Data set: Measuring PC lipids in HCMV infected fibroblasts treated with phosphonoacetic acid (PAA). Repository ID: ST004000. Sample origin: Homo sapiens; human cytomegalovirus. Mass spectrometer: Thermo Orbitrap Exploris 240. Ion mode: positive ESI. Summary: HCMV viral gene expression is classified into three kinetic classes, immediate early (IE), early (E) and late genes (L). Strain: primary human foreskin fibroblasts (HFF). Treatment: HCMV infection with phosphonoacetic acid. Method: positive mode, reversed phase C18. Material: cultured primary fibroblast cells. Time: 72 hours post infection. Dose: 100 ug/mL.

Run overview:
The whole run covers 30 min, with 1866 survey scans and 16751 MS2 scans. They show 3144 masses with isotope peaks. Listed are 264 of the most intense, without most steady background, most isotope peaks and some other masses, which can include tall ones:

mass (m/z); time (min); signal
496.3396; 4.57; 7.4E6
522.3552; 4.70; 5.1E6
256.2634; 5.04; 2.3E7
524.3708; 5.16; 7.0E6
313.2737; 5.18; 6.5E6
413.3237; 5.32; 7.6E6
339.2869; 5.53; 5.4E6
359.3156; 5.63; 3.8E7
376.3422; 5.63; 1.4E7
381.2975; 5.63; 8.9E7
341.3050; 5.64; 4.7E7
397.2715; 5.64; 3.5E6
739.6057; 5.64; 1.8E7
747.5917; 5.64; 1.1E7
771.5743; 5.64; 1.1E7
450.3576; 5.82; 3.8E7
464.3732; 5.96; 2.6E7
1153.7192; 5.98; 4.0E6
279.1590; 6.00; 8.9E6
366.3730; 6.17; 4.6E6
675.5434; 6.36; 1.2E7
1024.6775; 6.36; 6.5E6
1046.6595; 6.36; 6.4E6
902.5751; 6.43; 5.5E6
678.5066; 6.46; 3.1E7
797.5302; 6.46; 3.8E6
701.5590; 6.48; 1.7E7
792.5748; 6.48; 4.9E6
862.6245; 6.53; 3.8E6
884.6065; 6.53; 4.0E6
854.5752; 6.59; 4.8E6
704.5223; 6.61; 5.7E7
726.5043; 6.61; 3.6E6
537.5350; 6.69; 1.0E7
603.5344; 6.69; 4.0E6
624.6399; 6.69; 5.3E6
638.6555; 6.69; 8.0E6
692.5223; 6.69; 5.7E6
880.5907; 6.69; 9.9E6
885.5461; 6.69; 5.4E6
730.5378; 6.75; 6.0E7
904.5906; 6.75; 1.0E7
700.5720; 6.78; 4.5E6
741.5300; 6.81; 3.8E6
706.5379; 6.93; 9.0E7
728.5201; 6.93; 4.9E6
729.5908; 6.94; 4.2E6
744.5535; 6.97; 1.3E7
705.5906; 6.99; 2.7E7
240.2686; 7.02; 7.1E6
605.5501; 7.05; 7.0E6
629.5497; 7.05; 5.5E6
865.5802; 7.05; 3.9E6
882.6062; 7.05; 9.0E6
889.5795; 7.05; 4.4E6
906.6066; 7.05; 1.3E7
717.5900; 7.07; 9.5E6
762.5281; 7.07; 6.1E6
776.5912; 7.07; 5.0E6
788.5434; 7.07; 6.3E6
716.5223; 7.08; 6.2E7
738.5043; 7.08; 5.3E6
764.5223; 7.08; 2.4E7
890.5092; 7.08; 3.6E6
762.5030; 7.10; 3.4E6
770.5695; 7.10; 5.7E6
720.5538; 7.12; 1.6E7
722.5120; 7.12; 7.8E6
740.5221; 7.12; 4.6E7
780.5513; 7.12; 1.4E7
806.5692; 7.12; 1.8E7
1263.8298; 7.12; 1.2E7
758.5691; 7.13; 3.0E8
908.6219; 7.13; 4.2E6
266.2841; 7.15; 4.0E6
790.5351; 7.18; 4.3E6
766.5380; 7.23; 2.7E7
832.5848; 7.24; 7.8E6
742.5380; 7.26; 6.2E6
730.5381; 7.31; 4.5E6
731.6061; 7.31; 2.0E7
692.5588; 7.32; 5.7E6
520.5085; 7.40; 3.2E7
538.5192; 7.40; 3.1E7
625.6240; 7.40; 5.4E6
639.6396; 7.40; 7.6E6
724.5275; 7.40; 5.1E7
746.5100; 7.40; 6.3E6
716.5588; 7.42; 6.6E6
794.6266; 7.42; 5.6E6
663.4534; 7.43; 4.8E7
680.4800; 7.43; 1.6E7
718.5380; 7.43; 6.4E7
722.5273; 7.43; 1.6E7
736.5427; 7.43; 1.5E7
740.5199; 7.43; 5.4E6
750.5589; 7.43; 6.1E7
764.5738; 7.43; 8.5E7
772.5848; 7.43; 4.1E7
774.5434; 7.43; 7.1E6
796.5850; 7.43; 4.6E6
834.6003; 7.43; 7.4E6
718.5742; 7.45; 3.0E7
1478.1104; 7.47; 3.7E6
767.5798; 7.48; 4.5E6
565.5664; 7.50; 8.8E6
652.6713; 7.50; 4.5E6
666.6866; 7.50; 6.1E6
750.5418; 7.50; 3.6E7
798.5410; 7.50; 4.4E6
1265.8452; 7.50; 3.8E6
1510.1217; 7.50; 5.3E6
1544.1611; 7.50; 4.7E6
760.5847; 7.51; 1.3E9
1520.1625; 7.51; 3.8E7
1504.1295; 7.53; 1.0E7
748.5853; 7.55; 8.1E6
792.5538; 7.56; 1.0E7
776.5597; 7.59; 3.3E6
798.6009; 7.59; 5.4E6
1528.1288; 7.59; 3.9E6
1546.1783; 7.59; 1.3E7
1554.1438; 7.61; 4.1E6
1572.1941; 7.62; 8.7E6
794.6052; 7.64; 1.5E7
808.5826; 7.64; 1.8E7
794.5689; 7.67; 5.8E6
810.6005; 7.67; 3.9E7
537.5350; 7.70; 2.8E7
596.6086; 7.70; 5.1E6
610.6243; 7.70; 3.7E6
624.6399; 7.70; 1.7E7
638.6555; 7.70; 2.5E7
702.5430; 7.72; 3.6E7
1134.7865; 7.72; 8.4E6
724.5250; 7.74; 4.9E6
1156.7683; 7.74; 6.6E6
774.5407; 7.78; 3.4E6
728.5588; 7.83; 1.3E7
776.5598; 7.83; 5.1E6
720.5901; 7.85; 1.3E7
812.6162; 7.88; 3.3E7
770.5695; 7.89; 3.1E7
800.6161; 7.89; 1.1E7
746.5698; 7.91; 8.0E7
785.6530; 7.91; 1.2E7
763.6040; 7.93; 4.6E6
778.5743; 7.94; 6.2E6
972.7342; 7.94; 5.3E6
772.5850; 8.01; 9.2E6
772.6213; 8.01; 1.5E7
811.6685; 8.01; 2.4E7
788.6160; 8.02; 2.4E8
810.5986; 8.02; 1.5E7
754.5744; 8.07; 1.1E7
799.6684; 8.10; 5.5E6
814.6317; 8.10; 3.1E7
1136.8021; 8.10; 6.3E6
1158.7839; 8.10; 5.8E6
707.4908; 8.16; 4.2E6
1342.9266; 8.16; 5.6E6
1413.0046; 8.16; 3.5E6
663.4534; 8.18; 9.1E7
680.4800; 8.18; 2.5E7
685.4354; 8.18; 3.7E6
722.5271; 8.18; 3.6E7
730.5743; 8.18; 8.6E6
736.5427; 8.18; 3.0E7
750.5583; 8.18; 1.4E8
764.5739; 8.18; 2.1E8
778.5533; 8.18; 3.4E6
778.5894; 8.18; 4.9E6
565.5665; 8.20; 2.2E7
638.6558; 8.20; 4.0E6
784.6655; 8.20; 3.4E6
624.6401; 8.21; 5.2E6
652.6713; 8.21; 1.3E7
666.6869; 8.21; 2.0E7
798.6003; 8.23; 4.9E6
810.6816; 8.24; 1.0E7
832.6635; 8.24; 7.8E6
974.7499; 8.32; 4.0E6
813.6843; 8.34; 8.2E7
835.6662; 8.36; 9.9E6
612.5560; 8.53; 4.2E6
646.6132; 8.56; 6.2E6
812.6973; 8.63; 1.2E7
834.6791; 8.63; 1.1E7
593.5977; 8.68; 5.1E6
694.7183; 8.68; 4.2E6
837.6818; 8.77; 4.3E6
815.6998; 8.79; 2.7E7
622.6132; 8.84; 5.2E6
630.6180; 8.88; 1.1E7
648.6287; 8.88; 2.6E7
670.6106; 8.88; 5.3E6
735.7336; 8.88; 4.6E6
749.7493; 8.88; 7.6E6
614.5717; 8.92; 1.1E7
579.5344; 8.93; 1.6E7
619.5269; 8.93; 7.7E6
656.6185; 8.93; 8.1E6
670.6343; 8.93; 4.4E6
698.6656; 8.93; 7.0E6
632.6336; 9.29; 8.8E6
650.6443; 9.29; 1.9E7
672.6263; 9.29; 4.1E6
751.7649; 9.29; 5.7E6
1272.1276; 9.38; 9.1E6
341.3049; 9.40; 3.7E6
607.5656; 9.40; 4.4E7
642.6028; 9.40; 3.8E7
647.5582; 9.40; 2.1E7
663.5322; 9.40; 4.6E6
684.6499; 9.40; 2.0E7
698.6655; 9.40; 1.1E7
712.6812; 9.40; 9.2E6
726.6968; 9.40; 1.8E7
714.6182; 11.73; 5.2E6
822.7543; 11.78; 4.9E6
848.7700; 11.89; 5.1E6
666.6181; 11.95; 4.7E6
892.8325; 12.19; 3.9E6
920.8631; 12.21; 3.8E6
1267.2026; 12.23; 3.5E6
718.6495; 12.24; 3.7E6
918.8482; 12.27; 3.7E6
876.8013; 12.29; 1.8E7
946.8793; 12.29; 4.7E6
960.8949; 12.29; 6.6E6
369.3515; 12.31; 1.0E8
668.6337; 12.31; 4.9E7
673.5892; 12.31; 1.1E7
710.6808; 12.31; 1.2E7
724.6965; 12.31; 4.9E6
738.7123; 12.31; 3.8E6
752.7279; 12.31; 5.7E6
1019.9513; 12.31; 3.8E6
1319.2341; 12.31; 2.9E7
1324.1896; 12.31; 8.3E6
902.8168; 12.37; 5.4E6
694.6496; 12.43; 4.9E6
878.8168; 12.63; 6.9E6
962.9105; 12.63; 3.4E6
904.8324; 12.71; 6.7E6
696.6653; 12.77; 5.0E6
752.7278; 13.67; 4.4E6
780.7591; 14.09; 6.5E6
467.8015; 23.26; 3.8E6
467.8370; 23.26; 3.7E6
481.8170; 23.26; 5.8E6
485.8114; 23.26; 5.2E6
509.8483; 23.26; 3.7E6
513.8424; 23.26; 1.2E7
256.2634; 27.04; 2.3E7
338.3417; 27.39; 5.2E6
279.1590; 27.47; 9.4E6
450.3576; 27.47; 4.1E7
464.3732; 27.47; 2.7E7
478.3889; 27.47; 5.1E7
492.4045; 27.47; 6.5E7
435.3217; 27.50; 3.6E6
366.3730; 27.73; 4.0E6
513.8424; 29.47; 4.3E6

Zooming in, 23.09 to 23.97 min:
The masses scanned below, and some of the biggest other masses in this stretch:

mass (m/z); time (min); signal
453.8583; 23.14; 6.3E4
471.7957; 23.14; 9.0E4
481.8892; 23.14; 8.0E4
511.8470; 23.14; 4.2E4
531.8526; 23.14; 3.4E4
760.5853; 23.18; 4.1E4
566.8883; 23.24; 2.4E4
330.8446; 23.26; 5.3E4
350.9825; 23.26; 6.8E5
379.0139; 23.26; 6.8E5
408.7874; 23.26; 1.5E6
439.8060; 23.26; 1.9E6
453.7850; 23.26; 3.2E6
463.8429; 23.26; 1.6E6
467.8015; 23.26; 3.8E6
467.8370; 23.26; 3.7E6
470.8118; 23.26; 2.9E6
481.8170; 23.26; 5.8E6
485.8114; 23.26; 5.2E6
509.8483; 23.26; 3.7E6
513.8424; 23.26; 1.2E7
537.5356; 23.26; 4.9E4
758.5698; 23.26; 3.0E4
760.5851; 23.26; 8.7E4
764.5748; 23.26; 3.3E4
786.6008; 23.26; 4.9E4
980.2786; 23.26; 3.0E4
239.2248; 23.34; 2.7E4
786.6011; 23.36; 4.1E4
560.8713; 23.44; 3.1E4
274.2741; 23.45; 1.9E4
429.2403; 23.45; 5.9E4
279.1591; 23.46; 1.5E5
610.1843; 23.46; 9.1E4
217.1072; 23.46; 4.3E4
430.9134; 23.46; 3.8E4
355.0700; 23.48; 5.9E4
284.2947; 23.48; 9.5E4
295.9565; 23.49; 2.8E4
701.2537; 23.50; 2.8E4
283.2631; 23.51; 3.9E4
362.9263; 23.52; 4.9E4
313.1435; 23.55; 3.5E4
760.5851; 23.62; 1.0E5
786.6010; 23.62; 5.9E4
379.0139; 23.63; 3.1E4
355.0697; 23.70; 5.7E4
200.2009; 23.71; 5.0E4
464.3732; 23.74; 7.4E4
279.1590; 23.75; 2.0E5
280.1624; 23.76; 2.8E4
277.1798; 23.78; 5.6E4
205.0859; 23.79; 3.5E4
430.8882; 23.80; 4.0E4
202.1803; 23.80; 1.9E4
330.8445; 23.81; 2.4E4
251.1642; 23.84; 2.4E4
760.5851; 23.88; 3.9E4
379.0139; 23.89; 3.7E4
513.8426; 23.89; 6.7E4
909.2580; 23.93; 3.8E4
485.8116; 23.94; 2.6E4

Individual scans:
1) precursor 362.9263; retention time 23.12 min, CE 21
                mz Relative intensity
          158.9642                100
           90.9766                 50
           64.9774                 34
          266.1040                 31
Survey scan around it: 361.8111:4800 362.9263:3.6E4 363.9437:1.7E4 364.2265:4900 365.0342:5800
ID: Reads as salt cluster ion. (p = 0.65)

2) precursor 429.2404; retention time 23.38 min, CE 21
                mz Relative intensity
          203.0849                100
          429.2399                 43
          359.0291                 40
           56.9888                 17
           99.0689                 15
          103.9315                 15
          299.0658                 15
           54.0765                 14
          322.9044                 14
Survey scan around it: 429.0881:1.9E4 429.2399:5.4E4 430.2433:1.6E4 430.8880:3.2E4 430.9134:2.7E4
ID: Reads as siloxane background ion. A better scan would help confirm this. (p = 0.93)

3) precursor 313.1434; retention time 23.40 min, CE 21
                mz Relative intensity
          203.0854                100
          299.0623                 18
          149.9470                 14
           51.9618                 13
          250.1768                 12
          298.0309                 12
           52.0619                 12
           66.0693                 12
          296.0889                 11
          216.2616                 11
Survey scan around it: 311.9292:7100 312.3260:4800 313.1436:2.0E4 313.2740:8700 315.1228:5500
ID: Tentative composition C19H21O4+.

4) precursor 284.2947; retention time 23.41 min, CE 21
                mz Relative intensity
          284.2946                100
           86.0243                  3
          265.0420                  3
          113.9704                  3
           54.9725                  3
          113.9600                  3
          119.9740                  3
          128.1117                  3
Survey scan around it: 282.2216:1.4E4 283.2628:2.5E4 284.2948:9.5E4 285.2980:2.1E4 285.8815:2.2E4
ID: Tentative composition C18H38NO+.

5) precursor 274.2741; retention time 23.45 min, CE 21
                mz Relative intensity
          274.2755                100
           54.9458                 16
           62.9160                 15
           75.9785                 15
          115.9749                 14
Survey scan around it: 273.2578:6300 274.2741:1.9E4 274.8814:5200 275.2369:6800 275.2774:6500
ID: Tentative composition C16H36NO2+.

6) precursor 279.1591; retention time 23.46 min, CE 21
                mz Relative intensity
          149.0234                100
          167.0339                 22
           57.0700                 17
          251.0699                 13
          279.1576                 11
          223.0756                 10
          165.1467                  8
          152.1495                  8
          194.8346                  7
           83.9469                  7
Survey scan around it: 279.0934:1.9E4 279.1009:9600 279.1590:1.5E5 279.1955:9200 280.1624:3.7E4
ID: [M+H]+ of C16H22O4; best candidate, uncertain: MEHP, CCCCC(CC)COC(=O)c1ccccc1C(=O)O. (p = 0.64).
Ranked candidates for C16H22O4 [M+H]+:
  MEHP, CCCCC(CC)COC(=O)c1ccccc1C(=O)O 64%
  Octyl hydrogen phthalate, CCCCCCCCOC(=O)c1ccccc1C(=O)O 4%
  none of these 32%
Peak formulas, by exact mass:
  57.0700 = C4H9+
  149.0234 = C8H5O3+ (C8H18O lost)
  167.0339 = C8H7O4+ (C8H16 lost)
  279.1576 = C16H23O4+ (precursor)

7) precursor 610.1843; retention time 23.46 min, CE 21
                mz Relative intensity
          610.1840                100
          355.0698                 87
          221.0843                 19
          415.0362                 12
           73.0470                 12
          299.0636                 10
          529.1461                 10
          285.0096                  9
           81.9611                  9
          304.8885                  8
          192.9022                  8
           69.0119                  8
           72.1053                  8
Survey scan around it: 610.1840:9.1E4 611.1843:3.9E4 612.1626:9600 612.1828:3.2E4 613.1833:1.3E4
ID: Reads as siloxane background ion. A better scan would help confirm this. (p = 0.93)

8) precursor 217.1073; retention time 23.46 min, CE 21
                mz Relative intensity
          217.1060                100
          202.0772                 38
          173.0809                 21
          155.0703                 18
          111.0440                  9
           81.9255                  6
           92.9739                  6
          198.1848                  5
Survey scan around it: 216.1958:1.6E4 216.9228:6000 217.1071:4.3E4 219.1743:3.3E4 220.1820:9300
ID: Tentative composition C10H17O5+. This spectrum alone may not be enough to confirm it.

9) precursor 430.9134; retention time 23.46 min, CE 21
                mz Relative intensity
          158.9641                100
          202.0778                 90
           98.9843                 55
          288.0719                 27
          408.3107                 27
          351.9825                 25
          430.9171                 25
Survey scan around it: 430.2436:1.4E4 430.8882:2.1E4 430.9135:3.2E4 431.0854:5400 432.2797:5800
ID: Reads as salt cluster ion. A better scan would help confirm this. (p = 0.78) The spectrum may be mixed.

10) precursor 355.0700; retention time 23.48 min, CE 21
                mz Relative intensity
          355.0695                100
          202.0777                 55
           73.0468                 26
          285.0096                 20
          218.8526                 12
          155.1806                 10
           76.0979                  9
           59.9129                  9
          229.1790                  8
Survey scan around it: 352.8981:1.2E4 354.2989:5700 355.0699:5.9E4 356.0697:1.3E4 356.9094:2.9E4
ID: Reads as siloxane background ion. A better scan would help confirm this. (p = 0.93)

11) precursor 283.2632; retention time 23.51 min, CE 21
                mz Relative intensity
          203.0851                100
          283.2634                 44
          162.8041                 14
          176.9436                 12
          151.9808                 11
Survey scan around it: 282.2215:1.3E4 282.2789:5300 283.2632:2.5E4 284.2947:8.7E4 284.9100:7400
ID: Tentative composition C18H35O2+. Much of the strong signal is not assigned to this ion.

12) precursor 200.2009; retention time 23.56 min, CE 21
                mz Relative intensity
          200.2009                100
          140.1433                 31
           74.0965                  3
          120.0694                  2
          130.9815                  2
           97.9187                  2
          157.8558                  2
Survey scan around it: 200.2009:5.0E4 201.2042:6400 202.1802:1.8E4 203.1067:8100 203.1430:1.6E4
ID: Ion formula C12H26NO+; adduct and structure open. (p = 0.96).
Peak formulas, by exact mass:
  74.0965 = C4H12N+ (C8H14O lost)
  140.1433 = C9H18N+ (C3H8O lost)
  200.2009 = C12H26NO+ (precursor)

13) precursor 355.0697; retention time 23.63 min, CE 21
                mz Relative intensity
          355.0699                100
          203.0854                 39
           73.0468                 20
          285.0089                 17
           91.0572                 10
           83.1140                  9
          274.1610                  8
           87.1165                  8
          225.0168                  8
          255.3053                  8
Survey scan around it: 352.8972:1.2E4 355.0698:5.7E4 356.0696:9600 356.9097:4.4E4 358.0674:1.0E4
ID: Reads as siloxane background ion. (p = 0.95)

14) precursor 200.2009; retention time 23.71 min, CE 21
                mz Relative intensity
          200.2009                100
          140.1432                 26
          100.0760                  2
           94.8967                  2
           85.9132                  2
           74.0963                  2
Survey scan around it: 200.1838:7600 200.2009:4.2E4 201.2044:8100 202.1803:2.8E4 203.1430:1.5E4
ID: Ion formula C12H26NO+; adduct and structure open. (p = 1.00).
Peak formulas, by exact mass:
  74.0963 = C4H12N+ (C8H14O lost)
  100.0760 = C5H10NO+ (C7H16 lost)
  140.1432 = C9H18N+ (C3H8O lost)
  200.2009 = C12H26NO+ (precursor)

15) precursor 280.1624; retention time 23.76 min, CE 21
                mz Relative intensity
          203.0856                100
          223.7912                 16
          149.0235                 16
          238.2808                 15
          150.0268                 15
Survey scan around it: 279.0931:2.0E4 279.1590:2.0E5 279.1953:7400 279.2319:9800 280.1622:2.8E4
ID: Tentative composition C16H23O4+. The selected precursor is its M+1 isotope peak.

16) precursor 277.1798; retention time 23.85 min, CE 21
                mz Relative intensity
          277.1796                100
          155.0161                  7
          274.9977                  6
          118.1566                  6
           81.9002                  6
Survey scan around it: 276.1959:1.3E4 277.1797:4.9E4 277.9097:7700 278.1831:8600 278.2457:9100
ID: Tentative composition C17H25O3+. A better scan would help confirm this.

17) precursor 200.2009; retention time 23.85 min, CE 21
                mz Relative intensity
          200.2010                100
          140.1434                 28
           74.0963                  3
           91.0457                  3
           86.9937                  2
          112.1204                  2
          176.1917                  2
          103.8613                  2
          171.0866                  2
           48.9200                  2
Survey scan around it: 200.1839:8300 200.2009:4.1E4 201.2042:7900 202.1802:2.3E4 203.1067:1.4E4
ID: C12H26NO+; most likely C12H25NO as [M+H]+. No structure assigned. (p = 0.78).
Peak formulas, by exact mass:
  74.0963 = C4H12N+ (C8H14O lost)
  140.1434 = C9H18N+ (C3H8O lost)
  200.2010 = C12H26NO+ (precursor)

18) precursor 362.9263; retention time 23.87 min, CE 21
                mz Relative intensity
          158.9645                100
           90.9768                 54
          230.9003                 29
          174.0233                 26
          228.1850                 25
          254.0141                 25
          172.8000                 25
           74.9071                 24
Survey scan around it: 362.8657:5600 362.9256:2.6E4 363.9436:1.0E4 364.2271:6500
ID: Reads as salt cluster ion. (p = 0.65)

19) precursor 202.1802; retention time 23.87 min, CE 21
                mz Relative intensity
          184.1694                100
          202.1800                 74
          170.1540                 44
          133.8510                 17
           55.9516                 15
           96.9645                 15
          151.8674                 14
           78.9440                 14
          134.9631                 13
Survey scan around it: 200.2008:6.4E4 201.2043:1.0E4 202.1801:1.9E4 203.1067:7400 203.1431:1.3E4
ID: Ion formula C11H24NO2+; adduct and structure open. A better scan would help confirm this. (p = 0.98).
Ranked candidates for C11H23NO2 [M+H]+:
  11-aminoundecanoicacid, NCCCCCCCCCCC(=O)O 27%
  none of these 73%
Peak formulas, by exact mass:
  170.1540 = C10H20NO+ (CH4O lost)
  184.1694 = C11H22NO+ (H2O lost)
  202.1800 = C11H24NO2+ (precursor)

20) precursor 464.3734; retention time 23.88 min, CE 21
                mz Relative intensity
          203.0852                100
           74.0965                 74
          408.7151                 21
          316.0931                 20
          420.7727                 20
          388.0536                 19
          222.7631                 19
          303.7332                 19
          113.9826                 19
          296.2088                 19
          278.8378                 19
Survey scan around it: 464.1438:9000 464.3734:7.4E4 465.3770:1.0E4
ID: Tentative composition C28H50NO4+.

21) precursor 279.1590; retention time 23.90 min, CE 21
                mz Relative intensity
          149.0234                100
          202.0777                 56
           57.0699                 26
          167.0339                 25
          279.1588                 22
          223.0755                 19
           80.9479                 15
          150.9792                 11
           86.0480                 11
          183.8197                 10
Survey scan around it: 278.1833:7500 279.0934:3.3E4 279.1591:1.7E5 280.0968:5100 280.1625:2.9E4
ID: C16H23O4+; most likely C16H22O4 as [M+H]+. No structure assigned. (p = 0.93).
Peak formulas, by exact mass:
  57.0699 = C4H9+
  149.0234 = C8H5O3+ (C8H18O lost)
  167.0339 = C8H7O4+ (C8H16 lost)
  279.1588 = C16H23O4+ (precursor)

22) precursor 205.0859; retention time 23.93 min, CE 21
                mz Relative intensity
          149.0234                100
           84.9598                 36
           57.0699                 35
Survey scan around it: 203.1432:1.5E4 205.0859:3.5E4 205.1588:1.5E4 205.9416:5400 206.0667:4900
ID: Ion formula C12H13O3+; adduct and structure open. (p = 1.00).
Peak formulas, by exact mass:
  57.0699 = C4H9+ (C8H4O3 lost)
  149.0234 = C8H5O3+ (C4H8 lost)

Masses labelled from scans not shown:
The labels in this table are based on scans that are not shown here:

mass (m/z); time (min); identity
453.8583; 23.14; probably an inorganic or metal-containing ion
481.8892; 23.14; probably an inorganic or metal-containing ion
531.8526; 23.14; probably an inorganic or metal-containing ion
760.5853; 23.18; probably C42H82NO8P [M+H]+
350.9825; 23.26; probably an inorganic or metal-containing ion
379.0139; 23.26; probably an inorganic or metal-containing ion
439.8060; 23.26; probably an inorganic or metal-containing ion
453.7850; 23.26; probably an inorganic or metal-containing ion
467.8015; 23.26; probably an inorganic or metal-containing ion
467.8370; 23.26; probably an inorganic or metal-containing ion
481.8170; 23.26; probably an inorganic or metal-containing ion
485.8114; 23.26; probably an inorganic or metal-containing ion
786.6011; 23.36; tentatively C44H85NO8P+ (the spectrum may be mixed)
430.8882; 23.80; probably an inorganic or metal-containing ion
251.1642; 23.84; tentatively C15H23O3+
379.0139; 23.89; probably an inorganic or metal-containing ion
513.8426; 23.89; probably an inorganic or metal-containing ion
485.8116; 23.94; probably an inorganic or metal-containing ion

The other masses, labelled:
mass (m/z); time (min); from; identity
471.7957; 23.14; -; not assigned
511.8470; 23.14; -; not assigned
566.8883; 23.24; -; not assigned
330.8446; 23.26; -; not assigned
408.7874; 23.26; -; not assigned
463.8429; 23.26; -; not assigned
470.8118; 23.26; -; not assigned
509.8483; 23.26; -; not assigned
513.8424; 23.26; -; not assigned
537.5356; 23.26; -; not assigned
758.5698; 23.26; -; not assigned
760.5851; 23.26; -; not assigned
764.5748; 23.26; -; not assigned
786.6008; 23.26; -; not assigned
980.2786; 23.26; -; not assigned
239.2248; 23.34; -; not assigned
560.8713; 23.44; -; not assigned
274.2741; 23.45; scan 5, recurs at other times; tentatively C16H36NO2+ (perhaps background, or a peak's tail)
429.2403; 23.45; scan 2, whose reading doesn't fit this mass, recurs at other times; not assigned (perhaps background, or a peak's tail)
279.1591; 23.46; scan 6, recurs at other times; tentatively MEHP, C16H22O4 [M+H]+, usually a lab contaminant (perhaps background, or a peak's tail)
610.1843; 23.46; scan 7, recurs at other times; probably a siloxane background ion (perhaps background, or a peak's tail)
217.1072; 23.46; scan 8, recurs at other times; tentatively C10H17O5+ (perhaps background, or a peak's tail)
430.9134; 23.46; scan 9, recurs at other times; probably a salt cluster ion (perhaps background, or a peak's tail)
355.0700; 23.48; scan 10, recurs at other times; probably a siloxane background ion (perhaps background, or a peak's tail)
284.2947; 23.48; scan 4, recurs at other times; tentatively C18H38NO+ (perhaps background, or a peak's tail)
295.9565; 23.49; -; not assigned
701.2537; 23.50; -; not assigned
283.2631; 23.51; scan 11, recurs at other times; tentatively C18H35O2+ (the spectrum may be mixed) (perhaps background, or a peak's tail)
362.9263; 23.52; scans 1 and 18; probably a salt cluster ion
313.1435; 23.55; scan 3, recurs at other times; tentatively C19H21O4+ (perhaps background, or a peak's tail)
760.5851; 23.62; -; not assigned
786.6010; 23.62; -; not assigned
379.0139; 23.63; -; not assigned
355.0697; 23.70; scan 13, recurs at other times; probably a siloxane background ion (perhaps background, or a peak's tail)
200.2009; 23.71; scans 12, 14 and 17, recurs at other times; probably C12H25NO [M+H]+ (perhaps background, or a peak's tail)
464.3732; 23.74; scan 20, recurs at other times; tentatively C28H50NO4+ (perhaps background, or a peak's tail)
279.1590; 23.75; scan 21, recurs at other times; probably C16H22O4 [M+H]+ (perhaps background, or a peak's tail)
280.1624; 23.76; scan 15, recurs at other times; perhaps an isotope peak of C16H23O4+ (perhaps background, or a peak's tail)
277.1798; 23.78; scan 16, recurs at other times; tentatively C17H25O3+ (perhaps background, or a peak's tail)
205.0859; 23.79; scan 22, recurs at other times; C12H13O3+ (perhaps background, or a peak's tail)
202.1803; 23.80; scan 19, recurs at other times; probably C11H24NO2+ (perhaps background, or a peak's tail)
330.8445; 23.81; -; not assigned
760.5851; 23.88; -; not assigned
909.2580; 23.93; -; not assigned